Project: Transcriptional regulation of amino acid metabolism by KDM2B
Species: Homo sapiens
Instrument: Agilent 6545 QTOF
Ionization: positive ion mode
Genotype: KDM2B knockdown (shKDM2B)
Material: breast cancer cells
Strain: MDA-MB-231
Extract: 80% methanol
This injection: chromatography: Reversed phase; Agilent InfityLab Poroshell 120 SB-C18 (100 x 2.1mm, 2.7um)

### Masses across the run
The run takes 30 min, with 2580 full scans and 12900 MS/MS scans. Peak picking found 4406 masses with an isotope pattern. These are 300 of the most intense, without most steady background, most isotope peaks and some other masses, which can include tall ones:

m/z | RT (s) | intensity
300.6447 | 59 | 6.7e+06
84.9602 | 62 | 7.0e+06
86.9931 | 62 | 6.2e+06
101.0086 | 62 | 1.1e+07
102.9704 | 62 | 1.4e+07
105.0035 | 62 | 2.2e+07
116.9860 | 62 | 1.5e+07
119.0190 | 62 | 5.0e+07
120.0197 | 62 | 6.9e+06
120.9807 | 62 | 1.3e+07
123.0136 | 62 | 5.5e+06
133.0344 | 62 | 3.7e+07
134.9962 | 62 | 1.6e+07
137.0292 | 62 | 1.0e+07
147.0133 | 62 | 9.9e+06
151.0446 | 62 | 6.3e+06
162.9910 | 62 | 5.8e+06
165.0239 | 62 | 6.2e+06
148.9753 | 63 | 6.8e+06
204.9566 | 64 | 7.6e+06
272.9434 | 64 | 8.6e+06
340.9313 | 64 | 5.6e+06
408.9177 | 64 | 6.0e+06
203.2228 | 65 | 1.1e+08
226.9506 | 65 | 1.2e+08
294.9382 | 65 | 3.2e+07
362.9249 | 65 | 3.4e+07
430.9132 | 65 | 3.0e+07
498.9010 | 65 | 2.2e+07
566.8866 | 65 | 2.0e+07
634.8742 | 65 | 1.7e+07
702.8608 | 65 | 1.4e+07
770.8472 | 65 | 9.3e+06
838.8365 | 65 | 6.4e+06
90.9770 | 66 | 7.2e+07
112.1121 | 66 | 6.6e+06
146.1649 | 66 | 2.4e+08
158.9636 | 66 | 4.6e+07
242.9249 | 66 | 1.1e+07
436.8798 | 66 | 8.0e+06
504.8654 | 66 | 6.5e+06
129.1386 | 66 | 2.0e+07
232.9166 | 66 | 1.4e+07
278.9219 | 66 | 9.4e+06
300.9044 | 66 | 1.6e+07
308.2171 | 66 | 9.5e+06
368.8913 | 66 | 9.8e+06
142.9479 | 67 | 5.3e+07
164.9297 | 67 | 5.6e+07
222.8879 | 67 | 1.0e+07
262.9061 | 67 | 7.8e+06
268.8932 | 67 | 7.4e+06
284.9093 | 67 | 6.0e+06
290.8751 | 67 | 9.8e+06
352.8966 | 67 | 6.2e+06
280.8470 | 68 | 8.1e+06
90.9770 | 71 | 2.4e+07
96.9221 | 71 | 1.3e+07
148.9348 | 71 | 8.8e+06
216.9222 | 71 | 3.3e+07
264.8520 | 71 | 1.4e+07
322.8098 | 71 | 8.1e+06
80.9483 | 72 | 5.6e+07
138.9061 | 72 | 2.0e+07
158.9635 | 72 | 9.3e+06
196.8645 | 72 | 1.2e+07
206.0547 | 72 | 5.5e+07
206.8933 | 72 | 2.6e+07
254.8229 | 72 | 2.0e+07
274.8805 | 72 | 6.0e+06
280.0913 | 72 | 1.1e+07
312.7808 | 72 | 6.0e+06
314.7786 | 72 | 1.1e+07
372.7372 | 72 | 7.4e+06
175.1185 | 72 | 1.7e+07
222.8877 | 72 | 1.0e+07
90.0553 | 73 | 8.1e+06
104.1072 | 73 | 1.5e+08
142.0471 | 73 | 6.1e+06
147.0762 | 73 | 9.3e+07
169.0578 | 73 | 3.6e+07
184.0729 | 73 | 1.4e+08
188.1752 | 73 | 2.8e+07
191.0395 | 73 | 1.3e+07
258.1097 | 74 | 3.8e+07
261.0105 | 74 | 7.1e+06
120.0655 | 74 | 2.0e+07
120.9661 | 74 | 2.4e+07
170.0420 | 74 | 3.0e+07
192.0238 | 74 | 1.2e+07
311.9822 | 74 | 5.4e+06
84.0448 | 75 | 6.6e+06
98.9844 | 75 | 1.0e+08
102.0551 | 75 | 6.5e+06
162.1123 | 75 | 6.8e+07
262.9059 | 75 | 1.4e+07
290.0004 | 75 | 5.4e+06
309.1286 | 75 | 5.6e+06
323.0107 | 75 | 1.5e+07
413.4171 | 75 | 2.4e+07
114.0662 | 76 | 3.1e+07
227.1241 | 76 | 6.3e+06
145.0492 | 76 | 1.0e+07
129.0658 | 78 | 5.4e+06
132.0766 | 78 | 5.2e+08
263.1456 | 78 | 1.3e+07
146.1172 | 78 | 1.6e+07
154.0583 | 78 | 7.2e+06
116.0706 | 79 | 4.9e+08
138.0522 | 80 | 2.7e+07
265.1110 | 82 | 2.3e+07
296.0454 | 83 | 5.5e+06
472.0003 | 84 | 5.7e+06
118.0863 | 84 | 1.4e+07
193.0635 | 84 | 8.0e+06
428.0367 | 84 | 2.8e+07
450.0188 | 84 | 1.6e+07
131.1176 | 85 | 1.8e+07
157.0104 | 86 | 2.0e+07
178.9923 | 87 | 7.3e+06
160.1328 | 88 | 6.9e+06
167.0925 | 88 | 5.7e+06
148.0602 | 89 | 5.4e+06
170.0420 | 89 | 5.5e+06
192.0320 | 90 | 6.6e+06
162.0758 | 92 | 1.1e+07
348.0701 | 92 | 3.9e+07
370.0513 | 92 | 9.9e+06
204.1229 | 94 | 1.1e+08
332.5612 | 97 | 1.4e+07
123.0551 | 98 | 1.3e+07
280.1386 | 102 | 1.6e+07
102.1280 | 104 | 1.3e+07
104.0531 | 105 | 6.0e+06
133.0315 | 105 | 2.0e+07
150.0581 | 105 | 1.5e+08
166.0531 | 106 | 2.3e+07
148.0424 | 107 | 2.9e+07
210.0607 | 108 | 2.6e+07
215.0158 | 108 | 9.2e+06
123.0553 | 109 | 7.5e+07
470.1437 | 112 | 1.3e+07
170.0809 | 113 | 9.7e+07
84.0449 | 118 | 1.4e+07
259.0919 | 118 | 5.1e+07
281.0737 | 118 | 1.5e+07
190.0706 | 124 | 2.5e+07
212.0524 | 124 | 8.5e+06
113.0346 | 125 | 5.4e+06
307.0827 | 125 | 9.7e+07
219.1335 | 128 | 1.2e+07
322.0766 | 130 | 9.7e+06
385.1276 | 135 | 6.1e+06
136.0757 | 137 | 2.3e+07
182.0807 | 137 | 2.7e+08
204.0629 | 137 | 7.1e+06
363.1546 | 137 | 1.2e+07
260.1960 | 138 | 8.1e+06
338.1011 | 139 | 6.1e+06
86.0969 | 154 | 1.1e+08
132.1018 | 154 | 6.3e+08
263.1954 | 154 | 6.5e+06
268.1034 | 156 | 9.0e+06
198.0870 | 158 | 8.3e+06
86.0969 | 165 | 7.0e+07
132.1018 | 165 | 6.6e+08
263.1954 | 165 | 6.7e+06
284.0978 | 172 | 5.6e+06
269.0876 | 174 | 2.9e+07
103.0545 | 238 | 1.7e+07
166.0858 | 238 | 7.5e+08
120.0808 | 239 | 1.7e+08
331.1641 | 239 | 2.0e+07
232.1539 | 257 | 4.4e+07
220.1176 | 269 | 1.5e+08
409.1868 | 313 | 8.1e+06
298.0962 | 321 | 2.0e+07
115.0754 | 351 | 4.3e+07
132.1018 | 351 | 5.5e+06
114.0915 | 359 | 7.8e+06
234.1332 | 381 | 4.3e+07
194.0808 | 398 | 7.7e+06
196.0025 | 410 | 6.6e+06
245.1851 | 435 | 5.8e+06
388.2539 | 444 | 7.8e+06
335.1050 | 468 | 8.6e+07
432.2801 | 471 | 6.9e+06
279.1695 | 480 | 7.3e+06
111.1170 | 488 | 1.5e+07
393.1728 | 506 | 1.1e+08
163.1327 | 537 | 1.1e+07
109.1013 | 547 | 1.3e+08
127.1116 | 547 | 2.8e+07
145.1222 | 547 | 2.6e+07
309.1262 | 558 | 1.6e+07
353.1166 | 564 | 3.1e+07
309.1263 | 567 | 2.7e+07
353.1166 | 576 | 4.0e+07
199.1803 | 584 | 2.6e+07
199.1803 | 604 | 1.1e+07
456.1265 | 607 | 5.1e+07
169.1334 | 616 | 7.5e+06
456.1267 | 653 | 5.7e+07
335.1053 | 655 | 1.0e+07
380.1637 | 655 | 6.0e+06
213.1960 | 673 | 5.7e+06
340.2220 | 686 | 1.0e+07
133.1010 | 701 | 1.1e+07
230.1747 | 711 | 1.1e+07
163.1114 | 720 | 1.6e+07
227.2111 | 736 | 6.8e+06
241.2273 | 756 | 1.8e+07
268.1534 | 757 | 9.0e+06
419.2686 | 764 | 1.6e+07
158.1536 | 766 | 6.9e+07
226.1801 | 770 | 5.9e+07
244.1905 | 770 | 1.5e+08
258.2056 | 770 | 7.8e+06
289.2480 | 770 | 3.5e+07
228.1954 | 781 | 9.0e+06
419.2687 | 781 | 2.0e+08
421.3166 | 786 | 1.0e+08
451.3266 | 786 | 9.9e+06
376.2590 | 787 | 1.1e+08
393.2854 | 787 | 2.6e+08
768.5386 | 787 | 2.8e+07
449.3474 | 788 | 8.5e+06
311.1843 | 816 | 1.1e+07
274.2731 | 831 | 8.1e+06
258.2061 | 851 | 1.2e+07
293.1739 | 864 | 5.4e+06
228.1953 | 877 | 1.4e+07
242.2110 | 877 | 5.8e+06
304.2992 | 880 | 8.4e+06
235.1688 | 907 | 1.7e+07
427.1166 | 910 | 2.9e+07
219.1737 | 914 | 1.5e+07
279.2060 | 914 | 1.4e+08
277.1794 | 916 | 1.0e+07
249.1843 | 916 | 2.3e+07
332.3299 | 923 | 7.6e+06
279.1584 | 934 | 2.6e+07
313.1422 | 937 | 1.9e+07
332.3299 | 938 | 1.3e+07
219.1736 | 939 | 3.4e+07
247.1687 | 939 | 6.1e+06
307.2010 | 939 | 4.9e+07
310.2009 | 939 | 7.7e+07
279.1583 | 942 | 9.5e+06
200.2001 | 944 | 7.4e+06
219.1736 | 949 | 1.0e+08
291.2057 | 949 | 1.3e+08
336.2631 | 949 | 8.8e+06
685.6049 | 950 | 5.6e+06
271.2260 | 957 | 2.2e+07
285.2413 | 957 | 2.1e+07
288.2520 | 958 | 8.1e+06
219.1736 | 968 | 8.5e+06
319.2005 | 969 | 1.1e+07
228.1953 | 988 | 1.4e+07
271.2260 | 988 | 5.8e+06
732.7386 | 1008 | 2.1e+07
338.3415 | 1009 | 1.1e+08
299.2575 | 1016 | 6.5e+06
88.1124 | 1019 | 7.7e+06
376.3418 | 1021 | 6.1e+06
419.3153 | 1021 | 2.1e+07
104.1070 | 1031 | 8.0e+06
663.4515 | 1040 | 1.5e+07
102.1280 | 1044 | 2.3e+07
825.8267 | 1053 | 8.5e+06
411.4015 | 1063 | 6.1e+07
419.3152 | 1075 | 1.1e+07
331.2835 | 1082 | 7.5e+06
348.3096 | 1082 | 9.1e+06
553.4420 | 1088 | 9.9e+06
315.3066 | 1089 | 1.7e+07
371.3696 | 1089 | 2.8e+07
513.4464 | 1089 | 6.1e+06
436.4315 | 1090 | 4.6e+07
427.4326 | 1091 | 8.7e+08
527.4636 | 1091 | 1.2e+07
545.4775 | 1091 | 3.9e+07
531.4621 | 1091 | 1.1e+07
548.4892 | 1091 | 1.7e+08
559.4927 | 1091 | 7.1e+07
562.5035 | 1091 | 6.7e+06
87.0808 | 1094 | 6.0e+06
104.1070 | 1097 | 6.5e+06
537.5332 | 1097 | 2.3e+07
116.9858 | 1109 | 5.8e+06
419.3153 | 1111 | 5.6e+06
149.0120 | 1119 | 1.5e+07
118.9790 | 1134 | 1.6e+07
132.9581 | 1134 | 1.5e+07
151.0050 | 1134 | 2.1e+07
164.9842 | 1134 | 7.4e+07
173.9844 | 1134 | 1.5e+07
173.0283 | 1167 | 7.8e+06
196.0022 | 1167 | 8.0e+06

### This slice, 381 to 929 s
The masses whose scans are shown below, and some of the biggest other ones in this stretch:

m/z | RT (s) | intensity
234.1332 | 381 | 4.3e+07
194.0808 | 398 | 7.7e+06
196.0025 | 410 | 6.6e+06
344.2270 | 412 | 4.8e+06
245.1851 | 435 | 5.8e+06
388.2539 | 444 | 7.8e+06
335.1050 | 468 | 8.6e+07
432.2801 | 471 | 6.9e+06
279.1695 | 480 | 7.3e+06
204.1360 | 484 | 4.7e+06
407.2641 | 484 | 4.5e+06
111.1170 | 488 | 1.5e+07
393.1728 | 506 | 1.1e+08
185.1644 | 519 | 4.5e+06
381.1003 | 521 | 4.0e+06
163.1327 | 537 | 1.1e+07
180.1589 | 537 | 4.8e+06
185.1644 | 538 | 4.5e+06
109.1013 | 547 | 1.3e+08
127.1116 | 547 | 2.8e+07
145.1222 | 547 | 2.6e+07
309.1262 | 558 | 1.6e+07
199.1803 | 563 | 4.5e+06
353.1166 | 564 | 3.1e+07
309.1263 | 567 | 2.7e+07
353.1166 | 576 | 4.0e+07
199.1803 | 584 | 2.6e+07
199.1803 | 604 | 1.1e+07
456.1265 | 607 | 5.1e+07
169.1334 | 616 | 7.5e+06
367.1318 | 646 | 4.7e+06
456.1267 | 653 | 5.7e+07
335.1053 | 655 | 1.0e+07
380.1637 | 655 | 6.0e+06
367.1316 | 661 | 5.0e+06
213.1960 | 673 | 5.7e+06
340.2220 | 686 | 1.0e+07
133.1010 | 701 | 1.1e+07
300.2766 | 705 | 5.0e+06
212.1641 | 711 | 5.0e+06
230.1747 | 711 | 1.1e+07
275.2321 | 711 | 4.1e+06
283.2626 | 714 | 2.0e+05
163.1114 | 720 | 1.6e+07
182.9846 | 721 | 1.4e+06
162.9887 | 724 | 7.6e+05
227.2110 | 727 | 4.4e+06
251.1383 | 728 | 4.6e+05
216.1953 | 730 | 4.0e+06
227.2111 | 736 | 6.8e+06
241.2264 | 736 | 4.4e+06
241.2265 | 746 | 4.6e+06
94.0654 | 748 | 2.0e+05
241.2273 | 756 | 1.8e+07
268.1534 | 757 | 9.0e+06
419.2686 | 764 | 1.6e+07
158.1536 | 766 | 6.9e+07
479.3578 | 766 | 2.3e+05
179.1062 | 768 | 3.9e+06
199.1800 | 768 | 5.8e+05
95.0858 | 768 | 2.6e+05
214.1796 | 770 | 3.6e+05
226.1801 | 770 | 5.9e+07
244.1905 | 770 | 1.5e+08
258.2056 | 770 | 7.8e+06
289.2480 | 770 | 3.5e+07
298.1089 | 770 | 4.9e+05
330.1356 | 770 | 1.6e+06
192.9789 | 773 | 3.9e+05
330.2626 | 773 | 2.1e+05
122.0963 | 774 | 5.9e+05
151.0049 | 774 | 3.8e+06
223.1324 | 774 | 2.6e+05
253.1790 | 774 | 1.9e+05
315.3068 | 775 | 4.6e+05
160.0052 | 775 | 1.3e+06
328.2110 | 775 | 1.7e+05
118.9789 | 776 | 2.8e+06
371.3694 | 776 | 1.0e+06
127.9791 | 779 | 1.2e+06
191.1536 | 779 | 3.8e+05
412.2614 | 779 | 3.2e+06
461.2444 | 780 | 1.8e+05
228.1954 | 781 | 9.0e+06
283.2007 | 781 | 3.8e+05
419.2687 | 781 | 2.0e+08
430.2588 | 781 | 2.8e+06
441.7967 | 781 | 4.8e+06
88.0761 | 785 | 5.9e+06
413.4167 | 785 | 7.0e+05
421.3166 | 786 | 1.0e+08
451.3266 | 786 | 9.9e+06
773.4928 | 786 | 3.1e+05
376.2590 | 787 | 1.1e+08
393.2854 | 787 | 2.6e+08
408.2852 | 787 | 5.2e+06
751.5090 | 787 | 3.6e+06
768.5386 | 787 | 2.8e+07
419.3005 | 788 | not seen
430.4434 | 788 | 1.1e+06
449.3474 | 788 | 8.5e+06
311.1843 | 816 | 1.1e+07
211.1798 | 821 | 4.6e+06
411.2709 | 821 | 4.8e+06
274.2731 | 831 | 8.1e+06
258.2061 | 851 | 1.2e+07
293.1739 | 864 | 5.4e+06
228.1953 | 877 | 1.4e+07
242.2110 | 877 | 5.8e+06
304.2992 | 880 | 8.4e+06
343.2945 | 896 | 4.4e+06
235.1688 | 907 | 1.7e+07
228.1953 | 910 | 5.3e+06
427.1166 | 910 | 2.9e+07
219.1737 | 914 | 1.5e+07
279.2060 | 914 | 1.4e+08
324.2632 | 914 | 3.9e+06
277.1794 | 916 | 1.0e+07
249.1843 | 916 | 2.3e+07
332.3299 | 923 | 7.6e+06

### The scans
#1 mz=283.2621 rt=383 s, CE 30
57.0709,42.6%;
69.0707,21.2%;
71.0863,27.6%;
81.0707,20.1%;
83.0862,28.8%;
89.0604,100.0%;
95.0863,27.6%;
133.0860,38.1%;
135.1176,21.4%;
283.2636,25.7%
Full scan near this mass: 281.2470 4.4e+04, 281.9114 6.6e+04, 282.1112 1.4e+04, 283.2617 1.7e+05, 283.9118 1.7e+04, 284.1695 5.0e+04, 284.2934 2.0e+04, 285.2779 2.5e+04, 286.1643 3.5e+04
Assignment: Ion formula C18H35O2+; adduct and structure open. Estimated probability 1.00.
Peak assignments: 57.0709 C4H9+ | 69.0707 C5H9+ | 71.0863 C5H11+ | 81.0707 C6H9+ | 83.0862 C6H11+ | 95.0863 C7H11+ (C11H24O2 lost) | 135.1176 C10H15+ | 283.2636 C18H35O2+ precursor

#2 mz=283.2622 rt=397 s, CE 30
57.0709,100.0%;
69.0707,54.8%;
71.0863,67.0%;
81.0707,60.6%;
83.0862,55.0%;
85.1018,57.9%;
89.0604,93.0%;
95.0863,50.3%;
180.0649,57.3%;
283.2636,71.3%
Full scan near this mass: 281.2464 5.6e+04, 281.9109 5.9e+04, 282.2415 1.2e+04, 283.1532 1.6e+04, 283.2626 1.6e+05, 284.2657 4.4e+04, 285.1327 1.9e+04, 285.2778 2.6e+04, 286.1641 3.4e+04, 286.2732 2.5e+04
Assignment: Ion formula C18H35O2+; adduct and structure open. Estimated probability 1.00.
Peak assignments: 57.0709 C4H9+ | 69.0707 C5H9+ | 71.0863 C5H11+ | 81.0707 C6H9+ | 83.0862 C6H11+ | 85.1018 C6H13+ (C12H22O2 lost) | 95.0863 C7H11+ (C11H24O2 lost) | 283.2636 C18H35O2+ precursor

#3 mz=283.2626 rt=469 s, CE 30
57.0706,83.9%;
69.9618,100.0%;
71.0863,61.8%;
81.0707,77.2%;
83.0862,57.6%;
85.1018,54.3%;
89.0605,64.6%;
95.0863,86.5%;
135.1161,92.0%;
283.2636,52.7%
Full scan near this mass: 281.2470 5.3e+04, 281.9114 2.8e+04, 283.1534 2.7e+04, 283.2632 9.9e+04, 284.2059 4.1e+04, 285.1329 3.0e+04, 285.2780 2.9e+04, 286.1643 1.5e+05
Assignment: Ion formula C18H35O2+; adduct and structure open. Estimated probability 0.99.
Peak assignments: 57.0706 C4H9+ | 71.0863 C5H11+ | 81.0707 C6H9+ | 83.0862 C6H11+ | 85.1018 C6H13+ (C12H22O2 lost) | 95.0863 C7H11+ (C11H24O2 lost) | 283.2636 C18H35O2+ precursor

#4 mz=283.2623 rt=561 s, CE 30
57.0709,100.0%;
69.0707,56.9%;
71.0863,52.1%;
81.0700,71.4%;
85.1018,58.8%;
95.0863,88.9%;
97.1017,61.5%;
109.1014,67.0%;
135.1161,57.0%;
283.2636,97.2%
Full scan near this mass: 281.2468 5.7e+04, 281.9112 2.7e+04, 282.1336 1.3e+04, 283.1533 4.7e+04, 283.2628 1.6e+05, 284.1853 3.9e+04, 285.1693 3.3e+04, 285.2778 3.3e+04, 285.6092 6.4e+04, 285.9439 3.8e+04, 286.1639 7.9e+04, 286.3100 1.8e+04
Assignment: Ion C18H35O2+, likely [M+H]+ of C18H34O2; structure open. Estimated probability 0.85.
Peak assignments: 57.0709 C4H9+ | 69.0707 C5H9+ | 71.0863 C5H11+ | 81.0700 C6H9+ | 85.1018 C6H13+ (C12H22O2 lost) | 95.0863 C7H11+ (C11H24O2 lost) | 97.1017 C7H13+ (C11H22O2 lost) | 109.1014 C8H13+ (C10H22O2 lost) | 283.2636 C18H35O2+ precursor

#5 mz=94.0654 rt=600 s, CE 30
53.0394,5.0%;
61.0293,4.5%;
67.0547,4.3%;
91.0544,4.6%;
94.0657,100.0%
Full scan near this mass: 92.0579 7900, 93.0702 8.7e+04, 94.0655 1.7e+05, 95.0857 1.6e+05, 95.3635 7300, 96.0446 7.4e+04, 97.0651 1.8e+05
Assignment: Ion formula probably C6H8N+. Estimated probability 0.55.
Peak assignments: 53.0394 C4H5+ (C2H3N lost) | 67.0547 C5H7+ (HCN lost) | 94.0657 C6H8N+ precursor

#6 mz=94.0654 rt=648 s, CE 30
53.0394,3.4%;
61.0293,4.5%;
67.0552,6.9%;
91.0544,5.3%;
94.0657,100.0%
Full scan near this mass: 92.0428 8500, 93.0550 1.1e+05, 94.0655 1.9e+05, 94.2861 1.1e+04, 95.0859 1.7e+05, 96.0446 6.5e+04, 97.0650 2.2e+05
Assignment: Ion formula probably C6H8N+. Estimated probability 0.89.
Peak assignments: 53.0394 C4H5+ (C2H3N lost) | 67.0552 C5H7+ (HCN lost) | 94.0657 C6H8N+ precursor

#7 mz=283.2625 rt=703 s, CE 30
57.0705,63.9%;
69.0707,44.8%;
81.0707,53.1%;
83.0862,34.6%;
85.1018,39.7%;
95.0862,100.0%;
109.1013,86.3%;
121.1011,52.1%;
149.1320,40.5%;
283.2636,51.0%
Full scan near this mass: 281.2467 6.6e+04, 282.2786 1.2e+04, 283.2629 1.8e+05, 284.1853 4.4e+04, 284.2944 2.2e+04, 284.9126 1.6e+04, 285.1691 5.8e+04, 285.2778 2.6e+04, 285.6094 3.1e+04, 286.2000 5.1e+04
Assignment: Ion C18H35O2+, likely [M+H]+ of C18H34O2; structure open. Estimated probability 0.84.
Peak assignments: 57.0705 C4H9+ | 69.0707 C5H9+ | 81.0707 C6H9+ | 83.0862 C6H11+ | 85.1018 C6H13+ (C12H22O2 lost) | 95.0862 C7H11+ (C11H24O2 lost) | 109.1013 C8H13+ (C10H22O2 lost) | 121.1011 C9H13+ | 149.1320 C11H17+ | 283.2636 C18H35O2+ precursor

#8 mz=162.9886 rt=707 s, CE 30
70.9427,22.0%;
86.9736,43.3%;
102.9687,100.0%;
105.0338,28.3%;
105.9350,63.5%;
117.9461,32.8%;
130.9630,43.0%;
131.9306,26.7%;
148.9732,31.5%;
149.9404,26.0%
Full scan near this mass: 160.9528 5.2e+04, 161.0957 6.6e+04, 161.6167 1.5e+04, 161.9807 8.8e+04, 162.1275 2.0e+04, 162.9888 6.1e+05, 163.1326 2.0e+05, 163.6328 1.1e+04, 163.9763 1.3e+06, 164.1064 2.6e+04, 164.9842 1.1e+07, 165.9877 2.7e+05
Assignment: Reads as inorganic or metal-containing ion. Estimated probability 0.80.

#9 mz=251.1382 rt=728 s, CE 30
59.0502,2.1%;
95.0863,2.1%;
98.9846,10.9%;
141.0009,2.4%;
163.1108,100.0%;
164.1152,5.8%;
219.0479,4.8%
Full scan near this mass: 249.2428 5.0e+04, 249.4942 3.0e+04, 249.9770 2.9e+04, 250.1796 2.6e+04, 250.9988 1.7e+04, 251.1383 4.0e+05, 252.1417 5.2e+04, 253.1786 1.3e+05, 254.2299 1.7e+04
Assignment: Ion formula probably C13H19N2O3+. The call may need more than this one scan.

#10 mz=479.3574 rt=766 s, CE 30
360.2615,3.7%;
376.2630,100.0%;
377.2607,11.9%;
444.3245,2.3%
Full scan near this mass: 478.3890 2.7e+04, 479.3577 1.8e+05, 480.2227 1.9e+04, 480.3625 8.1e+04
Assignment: Candidate ion formulas, none certain: C25H51O8+ 0.34.

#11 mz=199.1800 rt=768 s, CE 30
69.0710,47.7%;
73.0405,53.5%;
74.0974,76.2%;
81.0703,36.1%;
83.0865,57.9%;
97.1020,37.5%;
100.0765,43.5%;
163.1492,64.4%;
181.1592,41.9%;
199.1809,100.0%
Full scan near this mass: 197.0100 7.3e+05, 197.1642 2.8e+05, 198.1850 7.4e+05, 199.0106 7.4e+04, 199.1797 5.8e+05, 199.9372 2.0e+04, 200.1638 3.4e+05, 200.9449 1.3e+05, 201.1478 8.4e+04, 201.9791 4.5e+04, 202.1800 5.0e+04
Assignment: Ion C11H23N2O+, likely [M+H]+ of C11H22N2O; structure open. Estimated probability 0.87.
Ranked candidates for C11H22N2O [M+H]+: 3-cyclohexyl-1,1-diethylurea, CCN(CC)C(=O)NC1CCCCC1: 10% | something else: 90%
Peak assignments: 69.0710 C5H9+ (C6H14N2O lost) | 73.0405 C2H5N2O+ (C9H18 lost) | 74.0974 C4H12N+ (C7H11NO lost) | 81.0703 C6H9+ (C5H14N2O lost) | 83.0865 C6H11+ (C5H12N2O lost) | 97.1020 C7H13+ (C4H10N2O lost) | 100.0765 C5H10NO+ (C6H13N lost) | 199.1809 C11H23N2O+ precursor

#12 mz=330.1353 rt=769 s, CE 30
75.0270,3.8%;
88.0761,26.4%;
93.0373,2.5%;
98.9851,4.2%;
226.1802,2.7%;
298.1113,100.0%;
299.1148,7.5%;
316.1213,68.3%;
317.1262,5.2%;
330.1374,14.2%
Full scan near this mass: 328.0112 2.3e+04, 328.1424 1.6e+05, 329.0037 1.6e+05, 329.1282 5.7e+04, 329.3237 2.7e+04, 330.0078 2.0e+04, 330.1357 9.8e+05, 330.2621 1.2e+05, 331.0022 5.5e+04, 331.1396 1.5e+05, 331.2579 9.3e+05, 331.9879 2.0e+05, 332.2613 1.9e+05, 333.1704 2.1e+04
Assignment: Neutral losses: CH4O to 298.1113. Low-mass fragments fit 88.0761 C4H10NO+. Candidate ion formulas, none certain: C15H24NO5S+ 0.32.

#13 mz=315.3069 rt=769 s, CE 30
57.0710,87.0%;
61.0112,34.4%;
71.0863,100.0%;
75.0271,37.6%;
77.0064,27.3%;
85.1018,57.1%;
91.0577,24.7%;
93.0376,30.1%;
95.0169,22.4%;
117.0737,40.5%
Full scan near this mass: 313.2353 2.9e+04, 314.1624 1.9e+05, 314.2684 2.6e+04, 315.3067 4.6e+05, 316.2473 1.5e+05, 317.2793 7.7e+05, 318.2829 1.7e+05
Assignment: Low-mass fragments fit 85.1018 C6H13+, 71.0863 C5H11+.

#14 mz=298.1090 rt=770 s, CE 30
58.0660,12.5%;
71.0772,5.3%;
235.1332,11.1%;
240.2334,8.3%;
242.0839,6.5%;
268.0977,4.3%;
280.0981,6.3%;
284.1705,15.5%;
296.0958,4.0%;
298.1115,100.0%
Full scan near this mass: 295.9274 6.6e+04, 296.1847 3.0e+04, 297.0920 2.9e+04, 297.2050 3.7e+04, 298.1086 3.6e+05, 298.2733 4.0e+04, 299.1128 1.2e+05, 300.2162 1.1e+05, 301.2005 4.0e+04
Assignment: Unknown.

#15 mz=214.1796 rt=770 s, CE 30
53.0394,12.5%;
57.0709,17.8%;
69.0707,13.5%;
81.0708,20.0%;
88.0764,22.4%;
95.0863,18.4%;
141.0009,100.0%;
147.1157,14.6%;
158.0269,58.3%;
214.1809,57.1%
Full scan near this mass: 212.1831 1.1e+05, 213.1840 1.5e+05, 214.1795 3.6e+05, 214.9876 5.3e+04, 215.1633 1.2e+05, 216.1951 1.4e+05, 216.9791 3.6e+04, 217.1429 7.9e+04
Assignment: Ion formula C12H24NO2+; adduct and structure open.

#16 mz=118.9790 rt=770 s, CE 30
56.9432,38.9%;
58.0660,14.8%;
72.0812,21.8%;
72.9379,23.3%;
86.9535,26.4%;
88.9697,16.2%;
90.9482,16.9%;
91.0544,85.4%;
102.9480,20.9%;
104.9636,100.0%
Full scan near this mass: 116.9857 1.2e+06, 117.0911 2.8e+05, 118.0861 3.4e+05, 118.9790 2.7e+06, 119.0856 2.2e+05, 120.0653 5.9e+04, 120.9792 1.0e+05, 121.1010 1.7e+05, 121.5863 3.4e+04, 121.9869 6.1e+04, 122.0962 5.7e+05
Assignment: Reads as inorganic or metal-containing ion. Estimated probability 0.80.

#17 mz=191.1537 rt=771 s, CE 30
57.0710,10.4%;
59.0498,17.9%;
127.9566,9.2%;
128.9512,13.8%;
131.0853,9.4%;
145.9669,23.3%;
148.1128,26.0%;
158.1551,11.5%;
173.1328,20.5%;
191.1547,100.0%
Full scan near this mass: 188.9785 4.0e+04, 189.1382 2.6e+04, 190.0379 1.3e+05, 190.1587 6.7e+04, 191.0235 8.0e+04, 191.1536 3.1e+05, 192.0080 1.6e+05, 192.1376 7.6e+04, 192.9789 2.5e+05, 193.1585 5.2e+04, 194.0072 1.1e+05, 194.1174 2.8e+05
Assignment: Low-mass fragments fit 158.1551 C9H20NO+, 148.1128 C10H14N+.

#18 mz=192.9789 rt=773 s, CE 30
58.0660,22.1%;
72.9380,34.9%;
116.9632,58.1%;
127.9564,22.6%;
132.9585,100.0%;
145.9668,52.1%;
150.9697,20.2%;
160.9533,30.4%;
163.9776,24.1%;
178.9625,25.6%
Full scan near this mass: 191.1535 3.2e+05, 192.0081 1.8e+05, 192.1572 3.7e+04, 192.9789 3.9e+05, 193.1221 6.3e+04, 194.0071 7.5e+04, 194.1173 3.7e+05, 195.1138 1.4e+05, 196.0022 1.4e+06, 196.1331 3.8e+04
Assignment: Reads as inorganic or metal-containing ion. Estimated probability 0.80.

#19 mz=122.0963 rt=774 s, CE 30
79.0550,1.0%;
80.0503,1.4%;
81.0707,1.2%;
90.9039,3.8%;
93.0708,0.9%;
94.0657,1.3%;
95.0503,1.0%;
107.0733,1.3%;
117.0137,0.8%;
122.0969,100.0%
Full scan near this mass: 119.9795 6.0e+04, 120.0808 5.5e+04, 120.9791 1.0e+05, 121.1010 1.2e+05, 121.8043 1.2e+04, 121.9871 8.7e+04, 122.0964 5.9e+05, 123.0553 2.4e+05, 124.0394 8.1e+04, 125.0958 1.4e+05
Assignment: Ion formula C8H12N+; adduct and structure open. Estimated probability 0.95.
Peak assignments: 79.0550 C6H7+ (C2H5N lost) | 80.0503 C5H6N+ (C3H6 lost) | 81.0707 C6H9+ (C2H3N lost) | 93.0708 C7H9+ (CH3N lost) | 94.0657 C6H8N+ (C2H4 lost) | 107.0733 C7H9N+• | 122.0969 C8H12N+ precursor

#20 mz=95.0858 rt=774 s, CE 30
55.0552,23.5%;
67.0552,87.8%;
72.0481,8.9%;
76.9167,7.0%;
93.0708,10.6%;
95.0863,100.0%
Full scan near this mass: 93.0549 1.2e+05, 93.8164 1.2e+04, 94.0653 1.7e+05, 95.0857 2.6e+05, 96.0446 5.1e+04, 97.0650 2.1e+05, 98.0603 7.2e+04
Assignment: Ion formula probably C7H11+. Estimated probability 0.89.
Peak assignments: 55.0552 C4H7+ (C3H4 lost) | 67.0552 C5H7+ (C2H4 lost) | 95.0863 C7H11+ precursor

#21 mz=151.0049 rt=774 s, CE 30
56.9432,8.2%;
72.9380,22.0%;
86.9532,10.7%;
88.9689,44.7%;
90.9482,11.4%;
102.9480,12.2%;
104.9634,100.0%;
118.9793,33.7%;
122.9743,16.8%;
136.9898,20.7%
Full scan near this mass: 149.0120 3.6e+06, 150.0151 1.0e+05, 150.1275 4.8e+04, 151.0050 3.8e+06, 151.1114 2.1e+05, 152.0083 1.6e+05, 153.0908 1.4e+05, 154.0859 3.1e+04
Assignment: Reads as inorganic or metal-containing ion. Estimated probability 0.80.

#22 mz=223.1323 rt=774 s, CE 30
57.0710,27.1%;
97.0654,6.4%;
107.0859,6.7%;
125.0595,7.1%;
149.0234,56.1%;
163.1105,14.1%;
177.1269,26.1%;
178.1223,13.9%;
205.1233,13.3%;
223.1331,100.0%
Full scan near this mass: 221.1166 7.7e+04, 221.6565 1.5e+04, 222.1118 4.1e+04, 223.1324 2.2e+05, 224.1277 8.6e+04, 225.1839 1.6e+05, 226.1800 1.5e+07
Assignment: Ion C13H19O3+, likely [M+H]+ of C13H18O3; structure open.

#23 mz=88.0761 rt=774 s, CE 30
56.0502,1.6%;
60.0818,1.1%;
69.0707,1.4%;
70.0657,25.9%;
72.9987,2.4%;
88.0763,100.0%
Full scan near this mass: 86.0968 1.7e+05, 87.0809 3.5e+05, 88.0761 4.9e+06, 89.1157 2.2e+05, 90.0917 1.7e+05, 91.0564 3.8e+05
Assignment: Ion formula C4H10NO+; adduct and structure open. Estimated probability 0.92.
Ranked candidates: Diethanolamine, OCCNCCO as [M+H-H2O]+: 28% | 1,2-dimethylaziridin-2-ol, CN1CC1(C)O as [M+H]+: 5% | 2-(1-Aziridinyl)ethanol, OCCN1CC1 as [M+H]+: 4% | something else: 63%
Peak assignments: 56.0502 C3H6N+ (CH4O lost) | 60.0818 C3H10N+ (CO lost) | 70.0657 C4H8N+ (H2O lost) | 88.0763 C4H10NO+ precursor

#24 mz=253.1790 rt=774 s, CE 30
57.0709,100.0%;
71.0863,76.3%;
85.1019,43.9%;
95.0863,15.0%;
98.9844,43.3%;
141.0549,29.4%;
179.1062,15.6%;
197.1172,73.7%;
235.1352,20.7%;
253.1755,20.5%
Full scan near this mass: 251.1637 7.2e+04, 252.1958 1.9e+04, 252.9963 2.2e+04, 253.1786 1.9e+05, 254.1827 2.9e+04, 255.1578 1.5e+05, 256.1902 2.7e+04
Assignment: Ion C15H25O3+, likely [M+H]+ of C15H24O3; structure open. Estimated probability 0.77.
Peak assignments: 57.0709 C4H9+ (C11H16O3 lost) | 71.0863 C5H11+ (C10H14O3 lost) | 85.1019 C6H13+ (C9H12O3 lost) | 95.0863 C7H11+ (C8H14O3 lost) | 141.0549 C7H9O3+ (C8H16 lost) | 197.1172 C11H17O3+ (C4H8 lost)

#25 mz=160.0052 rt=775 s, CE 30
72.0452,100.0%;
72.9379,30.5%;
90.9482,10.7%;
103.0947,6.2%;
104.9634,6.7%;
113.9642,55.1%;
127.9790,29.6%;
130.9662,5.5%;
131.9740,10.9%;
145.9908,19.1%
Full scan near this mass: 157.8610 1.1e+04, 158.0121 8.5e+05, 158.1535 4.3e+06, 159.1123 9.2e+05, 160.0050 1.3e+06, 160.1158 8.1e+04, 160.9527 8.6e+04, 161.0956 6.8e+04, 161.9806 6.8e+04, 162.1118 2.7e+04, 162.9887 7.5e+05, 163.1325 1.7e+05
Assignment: Reads as inorganic or metal-containing ion. Estimated probability 0.80.

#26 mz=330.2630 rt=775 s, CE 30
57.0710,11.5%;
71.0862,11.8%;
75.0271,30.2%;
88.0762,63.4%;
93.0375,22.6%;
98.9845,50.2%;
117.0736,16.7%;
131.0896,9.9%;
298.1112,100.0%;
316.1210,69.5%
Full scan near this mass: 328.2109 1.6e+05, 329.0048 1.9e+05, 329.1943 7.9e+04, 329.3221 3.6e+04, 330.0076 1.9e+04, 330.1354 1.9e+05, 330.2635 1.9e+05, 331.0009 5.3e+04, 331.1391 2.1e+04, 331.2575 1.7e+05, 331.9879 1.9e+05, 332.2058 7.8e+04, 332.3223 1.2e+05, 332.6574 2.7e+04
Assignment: Ion formula probably C18H36NO4+. Some main peaks are unassigned, so the spectrum may be mixed. The spectrum may be mixed.

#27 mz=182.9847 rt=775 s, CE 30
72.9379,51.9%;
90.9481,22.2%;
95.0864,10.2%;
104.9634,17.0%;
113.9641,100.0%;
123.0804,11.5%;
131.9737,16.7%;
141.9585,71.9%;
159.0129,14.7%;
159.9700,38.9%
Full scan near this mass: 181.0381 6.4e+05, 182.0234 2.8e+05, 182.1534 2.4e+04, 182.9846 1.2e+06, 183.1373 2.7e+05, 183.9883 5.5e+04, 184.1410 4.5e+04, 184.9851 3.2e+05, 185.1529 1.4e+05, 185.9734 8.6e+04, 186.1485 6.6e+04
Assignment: Reads as inorganic or metal-containing ion. Estimated probability 0.80.

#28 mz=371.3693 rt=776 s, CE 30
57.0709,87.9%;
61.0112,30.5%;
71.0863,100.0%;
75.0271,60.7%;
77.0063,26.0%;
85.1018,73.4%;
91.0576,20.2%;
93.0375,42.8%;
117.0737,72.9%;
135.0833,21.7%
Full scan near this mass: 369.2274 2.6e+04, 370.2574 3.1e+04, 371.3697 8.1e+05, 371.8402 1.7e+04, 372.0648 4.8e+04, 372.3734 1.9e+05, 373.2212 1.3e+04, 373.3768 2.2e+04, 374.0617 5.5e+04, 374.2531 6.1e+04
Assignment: Low-mass fragments fit 85.1018 C6H13+, 71.0863 C5H11+.

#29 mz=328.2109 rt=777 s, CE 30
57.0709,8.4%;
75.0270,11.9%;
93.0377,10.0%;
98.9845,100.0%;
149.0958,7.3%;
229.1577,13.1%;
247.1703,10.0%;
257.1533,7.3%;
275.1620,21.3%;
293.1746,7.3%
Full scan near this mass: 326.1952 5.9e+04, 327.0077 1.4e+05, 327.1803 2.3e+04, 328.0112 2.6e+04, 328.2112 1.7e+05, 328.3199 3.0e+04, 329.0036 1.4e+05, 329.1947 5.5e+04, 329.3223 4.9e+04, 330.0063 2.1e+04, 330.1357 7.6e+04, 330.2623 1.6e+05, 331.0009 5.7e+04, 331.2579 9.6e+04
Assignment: Ion formula probably C17H30NO5+. The call may need more than this one scan. Some main peaks are unassigned, so the spectrum may be mixed. The spectrum may be mixed.

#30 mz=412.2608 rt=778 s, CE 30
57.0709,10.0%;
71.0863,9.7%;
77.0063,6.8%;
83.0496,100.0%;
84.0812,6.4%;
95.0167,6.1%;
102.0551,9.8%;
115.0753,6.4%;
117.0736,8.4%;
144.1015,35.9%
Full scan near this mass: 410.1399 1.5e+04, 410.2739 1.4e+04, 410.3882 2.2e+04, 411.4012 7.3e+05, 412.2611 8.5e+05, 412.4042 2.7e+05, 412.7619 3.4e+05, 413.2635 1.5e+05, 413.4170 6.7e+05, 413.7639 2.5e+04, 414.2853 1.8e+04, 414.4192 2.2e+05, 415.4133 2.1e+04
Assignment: Reads as multiply charged ion. Another ion of the same compound would help confirm this. Estimated probability 0.90.

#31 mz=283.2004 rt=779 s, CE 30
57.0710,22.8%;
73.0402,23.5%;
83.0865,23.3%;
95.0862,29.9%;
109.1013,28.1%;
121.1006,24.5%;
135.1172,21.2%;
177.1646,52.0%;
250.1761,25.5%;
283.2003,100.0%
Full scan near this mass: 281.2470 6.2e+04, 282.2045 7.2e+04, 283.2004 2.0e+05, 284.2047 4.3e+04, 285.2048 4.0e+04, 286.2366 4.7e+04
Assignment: Candidate ion formulas, none certain: C15H27N2O3+ 0.73. If right, neutral C15H26N2O3, [M+H]+. Assuming C15H27N2O3+: peaks explained: 177.1646 C13H21+, 135.1172 C10H15+, 121.1006 C9H13+, 109.1013 C8H13+, 95.0862 C7H11+, 83.0865 C6H11+, 73.0402 C2H5N2O+, 57.0710 C4H9+.

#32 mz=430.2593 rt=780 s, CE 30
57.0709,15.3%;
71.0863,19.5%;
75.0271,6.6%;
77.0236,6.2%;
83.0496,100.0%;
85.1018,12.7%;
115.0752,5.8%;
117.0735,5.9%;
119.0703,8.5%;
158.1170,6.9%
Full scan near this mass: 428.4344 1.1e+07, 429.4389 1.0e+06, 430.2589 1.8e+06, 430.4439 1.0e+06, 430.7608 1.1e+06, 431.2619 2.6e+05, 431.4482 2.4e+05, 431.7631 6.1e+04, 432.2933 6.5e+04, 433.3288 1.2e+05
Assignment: Reads as multiply charged ion. Another ion of the same compound would help confirm this. Estimated probability 0.90. The spectrum may be mixed.

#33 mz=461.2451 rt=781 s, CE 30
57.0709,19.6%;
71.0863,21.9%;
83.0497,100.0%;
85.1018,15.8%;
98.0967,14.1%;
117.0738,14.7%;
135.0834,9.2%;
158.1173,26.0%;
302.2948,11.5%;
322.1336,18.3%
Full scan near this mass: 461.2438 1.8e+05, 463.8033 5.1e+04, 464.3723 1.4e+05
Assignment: Low-mass fragments fit 98.0967 C6H12N+, 85.1018 C6H13+, 83.0497 C5H7O+, 71.0863 C5H11+.

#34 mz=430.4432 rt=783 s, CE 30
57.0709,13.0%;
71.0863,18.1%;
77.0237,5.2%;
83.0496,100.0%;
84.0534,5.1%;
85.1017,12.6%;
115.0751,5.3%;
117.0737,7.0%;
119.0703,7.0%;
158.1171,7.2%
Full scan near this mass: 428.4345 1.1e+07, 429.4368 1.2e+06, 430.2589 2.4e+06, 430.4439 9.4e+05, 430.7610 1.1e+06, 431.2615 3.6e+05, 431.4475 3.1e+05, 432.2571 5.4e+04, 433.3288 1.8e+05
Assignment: Low-mass fragments fit 119.0703 C5H11O3+, 85.1017 C6H13+, 83.0496 C5H7O+, 77.0237 C2H5O3+, 71.0863 C5H11+. The spectrum may be mixed.

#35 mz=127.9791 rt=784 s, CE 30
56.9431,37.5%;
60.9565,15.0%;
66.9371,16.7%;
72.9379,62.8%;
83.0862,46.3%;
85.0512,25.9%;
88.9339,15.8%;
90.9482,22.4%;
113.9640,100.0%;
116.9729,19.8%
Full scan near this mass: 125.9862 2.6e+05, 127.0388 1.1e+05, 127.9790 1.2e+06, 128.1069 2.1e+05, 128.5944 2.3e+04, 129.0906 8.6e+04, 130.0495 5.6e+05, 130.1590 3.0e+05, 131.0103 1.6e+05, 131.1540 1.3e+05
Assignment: Likely iron adduct ion: FeC3H6NO+. Estimated probability 0.94.

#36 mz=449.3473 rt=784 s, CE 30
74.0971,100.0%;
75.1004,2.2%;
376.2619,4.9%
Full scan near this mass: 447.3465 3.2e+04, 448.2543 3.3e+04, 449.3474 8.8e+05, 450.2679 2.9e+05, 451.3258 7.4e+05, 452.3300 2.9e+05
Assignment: Low-mass fragments fit 74.0971 C4H12N+. Candidate ion formulas, none certain: C25H45N4O3+ 0.45.

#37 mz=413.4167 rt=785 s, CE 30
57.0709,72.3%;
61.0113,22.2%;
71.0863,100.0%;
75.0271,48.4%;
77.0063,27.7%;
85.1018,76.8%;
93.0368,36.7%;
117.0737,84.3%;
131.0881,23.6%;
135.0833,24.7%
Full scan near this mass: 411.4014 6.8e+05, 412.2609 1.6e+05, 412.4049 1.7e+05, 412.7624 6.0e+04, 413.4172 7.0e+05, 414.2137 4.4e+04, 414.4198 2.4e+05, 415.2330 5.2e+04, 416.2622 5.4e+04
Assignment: Low-mass fragments fit 85.1018 C6H13+, 71.0863 C5H11+.

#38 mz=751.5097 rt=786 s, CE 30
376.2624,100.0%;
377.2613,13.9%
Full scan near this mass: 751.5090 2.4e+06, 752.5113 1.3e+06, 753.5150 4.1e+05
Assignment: Likely CC(C)(C)C(=O)Nc1cc(NC(=O)C(C)(C)C)cc(NC(=O)C(C)(C)C)c1 (C21H33N3O3, [2M+H]+). Another ion of the same compound would help confirm this. Estimated probability 0.72.
Peak assignments: 377.2613 C25H33N2O+

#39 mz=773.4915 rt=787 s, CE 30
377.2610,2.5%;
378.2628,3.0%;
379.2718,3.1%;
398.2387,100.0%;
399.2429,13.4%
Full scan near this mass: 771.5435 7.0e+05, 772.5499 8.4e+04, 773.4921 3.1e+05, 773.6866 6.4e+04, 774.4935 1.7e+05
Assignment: Appears at about the same time as scan 38, and the two masses fit one molecule, C21H33N3O3, as [2M+H]+ there and [2M+Na]+ here. That would make the ion C42H66N6NaO6+.
Peak assignments: 398.2387 C16H33N5NaO5+

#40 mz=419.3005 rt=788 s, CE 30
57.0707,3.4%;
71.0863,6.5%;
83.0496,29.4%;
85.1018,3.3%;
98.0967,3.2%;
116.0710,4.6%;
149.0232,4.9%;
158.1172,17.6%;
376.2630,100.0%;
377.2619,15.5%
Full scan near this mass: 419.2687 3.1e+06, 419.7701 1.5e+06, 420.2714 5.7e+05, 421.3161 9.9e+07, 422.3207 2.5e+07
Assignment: Low-mass fragments fit 83.0496 C5H7O+, 71.0863 C5H11+.

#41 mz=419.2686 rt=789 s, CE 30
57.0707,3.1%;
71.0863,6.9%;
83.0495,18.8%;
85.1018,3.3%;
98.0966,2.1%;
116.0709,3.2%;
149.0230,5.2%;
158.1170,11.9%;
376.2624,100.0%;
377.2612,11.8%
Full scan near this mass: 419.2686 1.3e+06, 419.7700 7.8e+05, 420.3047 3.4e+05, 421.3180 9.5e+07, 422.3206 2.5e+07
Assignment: Neutral losses: C2H2O to 377.2612. Low-mass fragments fit 83.0495 C5H7O+, 71.0863 C5H11+.

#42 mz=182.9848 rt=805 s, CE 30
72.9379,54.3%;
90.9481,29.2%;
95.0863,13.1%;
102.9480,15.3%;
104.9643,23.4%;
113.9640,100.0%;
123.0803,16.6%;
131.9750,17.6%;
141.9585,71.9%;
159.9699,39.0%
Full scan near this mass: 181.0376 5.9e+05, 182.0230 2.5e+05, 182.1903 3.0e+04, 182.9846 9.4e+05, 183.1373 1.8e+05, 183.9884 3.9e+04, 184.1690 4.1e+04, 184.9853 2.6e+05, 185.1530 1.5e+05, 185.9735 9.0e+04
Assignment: Reads as inorganic or metal-containing ion. Estimated probability 0.80.

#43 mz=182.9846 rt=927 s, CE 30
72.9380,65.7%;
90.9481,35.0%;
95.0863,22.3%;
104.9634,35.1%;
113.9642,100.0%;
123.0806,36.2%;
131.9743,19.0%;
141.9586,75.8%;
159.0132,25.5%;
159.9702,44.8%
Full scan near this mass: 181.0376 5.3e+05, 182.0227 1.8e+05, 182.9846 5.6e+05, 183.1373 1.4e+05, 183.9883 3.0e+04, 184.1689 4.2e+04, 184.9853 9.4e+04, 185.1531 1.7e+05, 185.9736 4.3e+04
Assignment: Reads as inorganic or metal-containing ion. Estimated probability 0.80.

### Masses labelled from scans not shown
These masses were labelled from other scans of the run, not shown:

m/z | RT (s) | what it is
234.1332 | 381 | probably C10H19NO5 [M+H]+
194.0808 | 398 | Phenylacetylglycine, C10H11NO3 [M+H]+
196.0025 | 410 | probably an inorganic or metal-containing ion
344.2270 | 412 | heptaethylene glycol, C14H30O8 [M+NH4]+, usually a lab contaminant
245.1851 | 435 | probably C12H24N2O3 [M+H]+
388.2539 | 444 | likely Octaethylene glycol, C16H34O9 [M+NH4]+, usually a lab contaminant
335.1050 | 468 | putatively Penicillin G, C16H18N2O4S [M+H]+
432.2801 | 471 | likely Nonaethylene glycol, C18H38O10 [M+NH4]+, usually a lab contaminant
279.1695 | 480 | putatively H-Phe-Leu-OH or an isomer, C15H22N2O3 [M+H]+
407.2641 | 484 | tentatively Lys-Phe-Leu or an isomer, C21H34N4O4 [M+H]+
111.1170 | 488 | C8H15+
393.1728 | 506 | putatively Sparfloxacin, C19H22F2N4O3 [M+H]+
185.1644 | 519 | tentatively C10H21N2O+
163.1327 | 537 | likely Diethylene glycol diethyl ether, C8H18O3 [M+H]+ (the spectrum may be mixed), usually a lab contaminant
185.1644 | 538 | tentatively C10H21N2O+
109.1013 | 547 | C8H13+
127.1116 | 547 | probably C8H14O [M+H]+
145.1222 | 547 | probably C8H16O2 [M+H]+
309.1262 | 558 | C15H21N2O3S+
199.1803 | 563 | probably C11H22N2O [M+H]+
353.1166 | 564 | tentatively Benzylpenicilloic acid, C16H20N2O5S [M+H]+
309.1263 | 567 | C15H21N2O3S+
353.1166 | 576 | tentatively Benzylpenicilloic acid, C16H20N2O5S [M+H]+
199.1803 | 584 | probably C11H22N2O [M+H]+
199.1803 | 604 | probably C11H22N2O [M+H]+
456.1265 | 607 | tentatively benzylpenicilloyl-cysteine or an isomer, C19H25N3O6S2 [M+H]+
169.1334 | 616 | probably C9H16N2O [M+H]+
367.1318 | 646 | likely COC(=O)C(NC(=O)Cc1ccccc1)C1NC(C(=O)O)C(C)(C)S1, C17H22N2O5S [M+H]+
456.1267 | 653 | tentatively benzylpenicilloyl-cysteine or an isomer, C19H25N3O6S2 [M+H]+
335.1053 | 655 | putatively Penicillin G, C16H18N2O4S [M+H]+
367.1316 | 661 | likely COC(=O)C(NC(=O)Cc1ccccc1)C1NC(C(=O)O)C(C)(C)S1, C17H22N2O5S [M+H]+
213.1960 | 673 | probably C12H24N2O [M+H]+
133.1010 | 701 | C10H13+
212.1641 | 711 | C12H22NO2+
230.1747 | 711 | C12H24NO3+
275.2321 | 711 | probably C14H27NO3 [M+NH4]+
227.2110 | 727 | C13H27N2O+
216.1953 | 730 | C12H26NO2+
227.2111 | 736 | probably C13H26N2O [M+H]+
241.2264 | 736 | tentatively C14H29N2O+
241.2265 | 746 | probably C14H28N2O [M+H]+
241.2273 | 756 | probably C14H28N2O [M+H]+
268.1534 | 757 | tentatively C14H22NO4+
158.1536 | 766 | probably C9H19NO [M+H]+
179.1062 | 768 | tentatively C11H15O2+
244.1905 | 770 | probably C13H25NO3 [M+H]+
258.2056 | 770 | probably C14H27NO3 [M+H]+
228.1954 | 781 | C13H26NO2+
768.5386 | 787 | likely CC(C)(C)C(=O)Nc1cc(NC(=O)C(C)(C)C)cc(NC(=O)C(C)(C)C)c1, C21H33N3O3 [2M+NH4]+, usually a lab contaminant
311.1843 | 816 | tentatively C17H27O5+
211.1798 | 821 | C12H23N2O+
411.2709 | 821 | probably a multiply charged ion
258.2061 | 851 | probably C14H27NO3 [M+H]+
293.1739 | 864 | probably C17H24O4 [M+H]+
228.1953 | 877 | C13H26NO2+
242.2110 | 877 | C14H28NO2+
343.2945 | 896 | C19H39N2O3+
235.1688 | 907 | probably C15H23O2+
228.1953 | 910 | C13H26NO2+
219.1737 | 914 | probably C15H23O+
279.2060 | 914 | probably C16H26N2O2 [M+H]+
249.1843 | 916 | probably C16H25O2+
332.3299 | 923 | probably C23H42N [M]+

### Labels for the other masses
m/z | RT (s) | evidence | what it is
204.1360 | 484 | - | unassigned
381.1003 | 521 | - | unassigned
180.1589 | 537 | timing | probably [M+NH4]+ of the molecule that gives 163.1327 (likely Diethylene glycol diethyl ether), usually a lab contaminant
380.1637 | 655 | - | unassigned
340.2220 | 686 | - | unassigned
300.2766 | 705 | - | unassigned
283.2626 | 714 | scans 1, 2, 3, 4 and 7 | probably C18H34O2 [M+H]+
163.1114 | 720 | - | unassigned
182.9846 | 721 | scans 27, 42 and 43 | probably an inorganic or metal-containing ion
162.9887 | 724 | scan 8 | probably an inorganic or metal-containing ion
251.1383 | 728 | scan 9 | tentatively C13H19N2O3+
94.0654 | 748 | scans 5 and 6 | tentatively C6H8N+
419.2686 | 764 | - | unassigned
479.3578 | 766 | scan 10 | unassigned
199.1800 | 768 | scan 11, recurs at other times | probably C11H22N2O [M+H]+ (perhaps background, or a peak's tail)
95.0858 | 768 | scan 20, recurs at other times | tentatively C7H11+ (perhaps background, or a peak's tail)
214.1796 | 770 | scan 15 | probably C12H24NO2+
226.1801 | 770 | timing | probably [M+H-H2O]+ of the molecule that gives 244.1905 (C13H25NO3)
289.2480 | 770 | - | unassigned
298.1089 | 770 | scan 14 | unassigned
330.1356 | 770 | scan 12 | unassigned
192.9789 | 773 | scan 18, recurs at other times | probably an inorganic or metal-containing ion (perhaps background, or a peak's tail)
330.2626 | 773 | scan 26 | tentatively C18H36NO4+ (the spectrum may be mixed)
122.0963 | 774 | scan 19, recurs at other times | C8H12N+ (perhaps background, or a peak's tail)
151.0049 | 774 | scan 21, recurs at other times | probably an inorganic or metal-containing ion (perhaps background, or a peak's tail)
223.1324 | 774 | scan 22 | probably C13H18O3 [M+H]+
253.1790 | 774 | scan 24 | probably C15H24O3 [M+H]+
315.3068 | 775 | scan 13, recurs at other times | unassigned (perhaps background, or a peak's tail)
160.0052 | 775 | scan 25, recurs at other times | probably an inorganic or metal-containing ion (perhaps background, or a peak's tail)
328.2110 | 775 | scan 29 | tentatively C17H30NO5+ (the spectrum may be mixed)
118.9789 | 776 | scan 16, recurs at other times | probably an inorganic or metal-containing ion (perhaps background, or a peak's tail)
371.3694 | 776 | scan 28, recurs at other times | unassigned (perhaps background, or a peak's tail)
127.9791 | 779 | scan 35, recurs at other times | probably an iron adduct ion (perhaps background, or a peak's tail)
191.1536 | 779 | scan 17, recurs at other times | unassigned (perhaps background, or a peak's tail)
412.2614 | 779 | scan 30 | probably a multiply charged ion
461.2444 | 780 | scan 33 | unassigned
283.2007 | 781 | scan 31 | unassigned
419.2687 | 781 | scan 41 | unassigned
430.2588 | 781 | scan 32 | probably a multiply charged ion
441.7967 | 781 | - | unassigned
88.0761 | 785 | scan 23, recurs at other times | C4H10NO+ (perhaps background, or a peak's tail)
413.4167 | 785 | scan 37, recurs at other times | unassigned (perhaps background, or a peak's tail)
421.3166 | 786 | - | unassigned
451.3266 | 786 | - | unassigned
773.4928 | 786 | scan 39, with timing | probably [2M+Na]+ of the molecule that gives 751.5090 (C21H33N3O3), usually a lab contaminant
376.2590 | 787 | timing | probably [M+H]+ of the molecule that gives 751.5090 (C21H33N3O3), usually a lab contaminant
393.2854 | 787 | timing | probably [M+NH4]+ of the molecule that gives 751.5090 (C21H33N3O3), usually a lab contaminant
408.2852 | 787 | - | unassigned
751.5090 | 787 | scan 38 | likely CC(C)(C)C(=O)Nc1cc(NC(=O)C(C)(C)C)cc(NC(=O)C(C)(C)C)c1, C21H33N3O3 [2M+H]+, usually a lab contaminant
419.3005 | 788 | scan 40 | unassigned
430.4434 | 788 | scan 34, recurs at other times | unassigned (perhaps background, or a peak's tail)
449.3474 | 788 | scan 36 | unassigned
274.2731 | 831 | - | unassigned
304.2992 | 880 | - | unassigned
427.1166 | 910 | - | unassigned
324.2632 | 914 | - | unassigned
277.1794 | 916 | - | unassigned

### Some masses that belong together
- At 537 s, 2 masses probably come from one molecule, likely Diethylene glycol diethyl ether (C8H18O3), usually a lab contaminant: 163.1327 [M+H]+ and 180.1589 [M+NH4]+.
- At 770 s, 2 masses probably come from one molecule, C13H25NO3: 244.1905 [M+H]+ and 226.1801 [M+H-H2O]+.
- At 787 s, 4 masses probably come from one molecule, likely CC(C)(C)C(=O)Nc1cc(NC(=O)C(C)(C)C)cc(NC(=O)C(C)(C)C)c1 (C21H33N3O3), usually a lab contaminant: 751.5090 [2M+H]+, 376.2590 [M+H]+, 393.2854 [M+NH4]+ and 773.4928 [2M+Na]+.